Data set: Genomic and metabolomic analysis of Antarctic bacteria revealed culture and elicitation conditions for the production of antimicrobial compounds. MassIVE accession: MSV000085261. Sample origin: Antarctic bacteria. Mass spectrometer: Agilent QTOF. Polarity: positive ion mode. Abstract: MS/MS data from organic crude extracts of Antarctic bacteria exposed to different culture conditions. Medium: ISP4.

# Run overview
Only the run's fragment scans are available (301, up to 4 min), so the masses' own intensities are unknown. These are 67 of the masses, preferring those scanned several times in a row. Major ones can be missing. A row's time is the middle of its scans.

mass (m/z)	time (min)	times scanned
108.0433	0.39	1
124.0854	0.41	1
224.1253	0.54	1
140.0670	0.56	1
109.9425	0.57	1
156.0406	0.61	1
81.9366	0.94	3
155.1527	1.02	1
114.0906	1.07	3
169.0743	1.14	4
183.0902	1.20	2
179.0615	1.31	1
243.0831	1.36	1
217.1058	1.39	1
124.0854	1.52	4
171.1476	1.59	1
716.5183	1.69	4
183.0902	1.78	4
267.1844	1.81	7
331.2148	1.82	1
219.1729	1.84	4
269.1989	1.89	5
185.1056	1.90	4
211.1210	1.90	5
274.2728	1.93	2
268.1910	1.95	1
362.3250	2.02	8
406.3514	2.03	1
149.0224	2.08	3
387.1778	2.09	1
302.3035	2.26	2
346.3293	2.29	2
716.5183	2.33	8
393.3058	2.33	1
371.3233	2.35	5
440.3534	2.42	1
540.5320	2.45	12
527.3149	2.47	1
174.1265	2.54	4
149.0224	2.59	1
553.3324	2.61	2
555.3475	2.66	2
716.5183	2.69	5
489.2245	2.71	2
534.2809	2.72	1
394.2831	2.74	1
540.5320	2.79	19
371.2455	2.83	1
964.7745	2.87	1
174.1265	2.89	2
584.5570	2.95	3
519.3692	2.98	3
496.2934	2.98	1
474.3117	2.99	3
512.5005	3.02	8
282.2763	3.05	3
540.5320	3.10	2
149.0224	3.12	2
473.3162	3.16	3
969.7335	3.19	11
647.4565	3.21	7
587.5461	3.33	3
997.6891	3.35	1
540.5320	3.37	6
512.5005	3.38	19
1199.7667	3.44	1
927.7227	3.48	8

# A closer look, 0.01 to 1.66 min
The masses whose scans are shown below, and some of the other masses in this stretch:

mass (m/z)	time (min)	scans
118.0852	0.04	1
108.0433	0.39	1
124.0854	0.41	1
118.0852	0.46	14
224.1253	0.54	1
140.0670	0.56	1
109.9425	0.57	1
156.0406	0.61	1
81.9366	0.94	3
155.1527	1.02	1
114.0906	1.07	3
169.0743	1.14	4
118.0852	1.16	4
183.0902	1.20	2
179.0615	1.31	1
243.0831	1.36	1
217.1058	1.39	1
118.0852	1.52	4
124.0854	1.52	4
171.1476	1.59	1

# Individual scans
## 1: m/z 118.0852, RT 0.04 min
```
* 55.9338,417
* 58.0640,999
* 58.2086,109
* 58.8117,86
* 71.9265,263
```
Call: Composition C5H12NO2+; not identified further. Class: Carboxylic acids and derivatives.
Peak formulas, by exact mass: 58.0640 C3H8N+ (C2H4O2 lost)

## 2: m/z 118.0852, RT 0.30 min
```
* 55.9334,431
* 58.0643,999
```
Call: Composition C5H12NO2+; not identified further. Class: Carboxylic acids and derivatives.
Peak formulas, by exact mass: 58.0643 C3H8N+ (C2H4O2 lost)

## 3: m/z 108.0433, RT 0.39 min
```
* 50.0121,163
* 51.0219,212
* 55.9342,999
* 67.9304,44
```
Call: Composition C6H6NO+; not identified further. This scan alone may not settle the call. Some main peaks are unassigned, so the spectrum may be mixed.

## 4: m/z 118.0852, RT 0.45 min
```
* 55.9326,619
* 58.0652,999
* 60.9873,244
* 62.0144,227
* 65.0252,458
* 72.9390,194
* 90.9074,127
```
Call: Composition C5H12NO2+; not identified further.

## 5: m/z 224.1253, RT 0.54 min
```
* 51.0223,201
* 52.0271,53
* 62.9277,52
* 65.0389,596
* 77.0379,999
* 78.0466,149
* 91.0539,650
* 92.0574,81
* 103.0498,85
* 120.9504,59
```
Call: Tentative composition C12H18NO3+. This scan alone may not settle the call.
Peak formulas, by exact mass: 51.0223 C4H3+; 65.0389 C5H5+; 77.0379 C6H5+; 91.0539 C7H7+

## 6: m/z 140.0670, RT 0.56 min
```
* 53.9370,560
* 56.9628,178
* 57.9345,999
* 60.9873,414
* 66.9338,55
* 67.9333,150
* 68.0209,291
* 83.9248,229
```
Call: Composition C5H11NNaO2+; not identified further. Another ion of the same compound would help confirm this. Some main peaks are unassigned, so the spectrum may be mixed.

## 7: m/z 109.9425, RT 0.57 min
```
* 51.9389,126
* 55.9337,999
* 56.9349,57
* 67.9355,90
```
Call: Reads as inorganic or metal-containing ion.

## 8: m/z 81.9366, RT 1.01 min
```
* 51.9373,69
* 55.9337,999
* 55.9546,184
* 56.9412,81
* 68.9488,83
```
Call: Reads as inorganic or metal-containing ion. This scan alone may not settle the call.

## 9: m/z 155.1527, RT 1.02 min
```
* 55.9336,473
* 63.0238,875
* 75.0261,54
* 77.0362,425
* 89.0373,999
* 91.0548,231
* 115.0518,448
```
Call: Composition C9H19N2+; not identified further. This scan alone may not settle the call. Some main peaks are unassigned, so the spectrum may be mixed.

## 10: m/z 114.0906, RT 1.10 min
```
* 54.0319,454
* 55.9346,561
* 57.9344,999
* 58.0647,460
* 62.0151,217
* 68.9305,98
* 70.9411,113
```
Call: Likely formula C6H11NO ([M+H]+, ion C6H12NO+). Some main peaks are unassigned, so the spectrum may be mixed.

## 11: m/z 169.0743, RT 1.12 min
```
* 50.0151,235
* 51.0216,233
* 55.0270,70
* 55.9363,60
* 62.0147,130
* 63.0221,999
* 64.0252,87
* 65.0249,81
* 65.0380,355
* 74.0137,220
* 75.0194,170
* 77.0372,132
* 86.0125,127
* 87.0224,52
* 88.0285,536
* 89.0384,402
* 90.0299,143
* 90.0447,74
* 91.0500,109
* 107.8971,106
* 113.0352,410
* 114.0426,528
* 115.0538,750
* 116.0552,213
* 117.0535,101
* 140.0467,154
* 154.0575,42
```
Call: [M+H]+ of C11H8N2; best candidate, uncertain: Norharman, c1ccc2c(c1)[nH]c1cnccc12.
Candidates for C11H8N2 [M+H]+, with the chance of each: Norharman, c1ccc2c(c1)[nH]c1cnccc12, p=0.52; C1=Cc2c[nH]c3cccc(c23)C=N1, p=0.04; something else, p=0.44
Peak formulas, by exact mass: 51.0216 C4H3+; 63.0221 C5H3+; 65.0380 C5H5+; 77.0372 C6H5+ (C5H4N2 lost); 89.0384 C7H5+ (C4H4N2 lost); 115.0538 C9H7+ (C2H2N2 lost)

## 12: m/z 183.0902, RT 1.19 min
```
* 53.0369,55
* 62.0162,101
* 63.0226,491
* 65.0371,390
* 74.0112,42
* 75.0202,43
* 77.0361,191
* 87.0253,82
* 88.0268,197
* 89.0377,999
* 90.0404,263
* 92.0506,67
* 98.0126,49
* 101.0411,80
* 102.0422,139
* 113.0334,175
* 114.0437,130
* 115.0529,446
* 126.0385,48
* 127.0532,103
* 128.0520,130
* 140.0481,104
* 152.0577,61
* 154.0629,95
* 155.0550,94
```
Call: Likely formula C12H10N2 ([M+H]+, ion C12H11N2+). This scan alone may not settle the call.
Peak formulas, by exact mass: 53.0369 C4H5+; 63.0226 C5H3+; 65.0371 C5H5+; 89.0377 C7H5+ (C5H6N2 lost); 92.0506 C6H6N+ (C6H5N lost); 115.0529 C9H7+ (C3H4N2 lost); 127.0532 C10H7+ (C2H4N2 lost); 140.0481 C10H6N+ (C2H5N lost)

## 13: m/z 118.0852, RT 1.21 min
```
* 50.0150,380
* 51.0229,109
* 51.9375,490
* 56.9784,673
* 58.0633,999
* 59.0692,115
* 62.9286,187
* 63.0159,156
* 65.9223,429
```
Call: Tentative composition C5H12NO2+. Some main peaks are unassigned, so the spectrum may be mixed.

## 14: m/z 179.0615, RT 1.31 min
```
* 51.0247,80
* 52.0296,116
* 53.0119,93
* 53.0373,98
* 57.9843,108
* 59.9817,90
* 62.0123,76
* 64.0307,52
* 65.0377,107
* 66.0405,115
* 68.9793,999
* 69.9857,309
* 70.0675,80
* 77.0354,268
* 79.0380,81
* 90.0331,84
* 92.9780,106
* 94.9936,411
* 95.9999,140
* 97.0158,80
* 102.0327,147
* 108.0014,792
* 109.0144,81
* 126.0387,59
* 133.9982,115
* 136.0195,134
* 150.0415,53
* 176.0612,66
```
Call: [M+H]+ of C9H10N2S; best candidate, uncertain: N,N-dimethyl-1,3-benzothiazol-2-amine, CN(C)c1nc2ccccc2s1.
Candidates for C9H10N2S [M+H]+, with the chance of each: N,N-dimethyl-1,3-benzothiazol-2-amine, CN(C)c1nc2ccccc2s1, p=0.59; something else, p=0.41
Peak formulas, by exact mass: 53.0119 C2HN2+; 53.0373 C4H5+; 65.0377 C5H5+; 68.9793 C3HS+; 90.0331 C6H4N+ (C3H7NS lost); 94.9936 C5H3S+ (C4H8N2 lost); 102.0327 C7H4N+ (C2H7NS lost); 136.0195 C7H6NS+ (C2H5N lost)

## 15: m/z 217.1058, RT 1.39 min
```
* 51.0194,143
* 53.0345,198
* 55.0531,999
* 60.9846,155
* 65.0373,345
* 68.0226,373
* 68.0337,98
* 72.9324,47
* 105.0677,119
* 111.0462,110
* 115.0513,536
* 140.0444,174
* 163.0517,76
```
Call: Mass differences fit C6H10O5 to 55.0531. Low-mass fragments fit 68.0226 C2H2N3+, 55.0531 C4H7+. No formula scored well. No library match.

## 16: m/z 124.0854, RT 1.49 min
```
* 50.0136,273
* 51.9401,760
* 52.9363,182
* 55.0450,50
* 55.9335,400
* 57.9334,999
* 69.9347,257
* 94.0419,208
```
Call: Reads as inorganic or metal-containing ion.

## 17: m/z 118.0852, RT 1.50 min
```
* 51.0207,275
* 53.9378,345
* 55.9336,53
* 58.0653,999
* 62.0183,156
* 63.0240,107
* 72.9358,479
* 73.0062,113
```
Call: Tentative composition C5H12NO2+. Some main peaks are unassigned, so the spectrum may be mixed.

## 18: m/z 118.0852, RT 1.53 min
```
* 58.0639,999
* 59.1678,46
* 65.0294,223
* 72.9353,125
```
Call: Composition C5H12NO2+; not identified further.
Peak formulas, by exact mass: 58.0639 C3H8N+ (C2H4O2 lost)

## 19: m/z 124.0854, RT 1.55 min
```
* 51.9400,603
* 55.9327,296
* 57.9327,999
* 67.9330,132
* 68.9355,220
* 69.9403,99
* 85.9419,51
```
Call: Reads as inorganic or metal-containing ion.

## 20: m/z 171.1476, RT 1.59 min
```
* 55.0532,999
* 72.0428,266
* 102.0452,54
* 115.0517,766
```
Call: Tentative composition C9H19N2O+.
Candidates for C9H18N2O [M+H]+, with the chance of each: 1-Cyclohexyl-3-ethylurea, CCNC(=O)NC1CCCCC1, p=0.27; something else, p=0.73
Peak formulas, by exact mass: 55.0532 C4H7+; 72.0428 C3H6NO+ (C6H13N lost)

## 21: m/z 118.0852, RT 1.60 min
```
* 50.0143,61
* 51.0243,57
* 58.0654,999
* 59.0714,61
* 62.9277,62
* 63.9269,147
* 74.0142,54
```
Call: Tentative composition C5H12NO2+.
Peak formulas, by exact mass: 51.0243 C4H3+; 58.0654 C3H8N+ (C2H4O2 lost)

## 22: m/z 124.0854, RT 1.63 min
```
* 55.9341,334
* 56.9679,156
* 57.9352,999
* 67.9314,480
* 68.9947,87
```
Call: Reads as inorganic or metal-containing ion.

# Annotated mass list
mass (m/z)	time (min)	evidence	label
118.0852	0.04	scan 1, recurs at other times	C5H12NO2+ (perhaps background, or a peak's tail)
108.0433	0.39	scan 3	probably C6H6NO+ (the spectrum may be mixed)
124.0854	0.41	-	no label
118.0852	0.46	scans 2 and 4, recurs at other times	C5H12NO2+ (perhaps background, or a peak's tail)
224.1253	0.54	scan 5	tentatively C12H18NO3+
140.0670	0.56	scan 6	probably C5H11NNaO2+ (the spectrum may be mixed)
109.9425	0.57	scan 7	probably an inorganic or metal-containing ion
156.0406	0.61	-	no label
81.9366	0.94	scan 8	probably an inorganic or metal-containing ion
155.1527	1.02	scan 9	probably C9H19N2+ (the spectrum may be mixed)
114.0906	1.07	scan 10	probably C6H11NO [M+H]+ (the spectrum may be mixed)
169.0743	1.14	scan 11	tentatively Norharman, C11H8N2 [M+H]+
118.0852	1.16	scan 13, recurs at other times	tentatively C5H12NO2+ (the spectrum may be mixed) (perhaps background, or a peak's tail)
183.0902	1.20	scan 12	probably C12H10N2 [M+H]+
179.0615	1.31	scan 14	tentatively N,N-dimethyl-1,3-benzothiazol-2-amine, C9H10N2S [M+H]+, usually a lab contaminant
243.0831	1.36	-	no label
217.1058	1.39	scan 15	no label
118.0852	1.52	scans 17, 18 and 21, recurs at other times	tentatively C5H12NO2+ (the spectrum may be mixed) (perhaps background, or a peak's tail)
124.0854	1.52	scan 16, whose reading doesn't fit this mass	no label
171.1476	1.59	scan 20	tentatively C9H19N2O+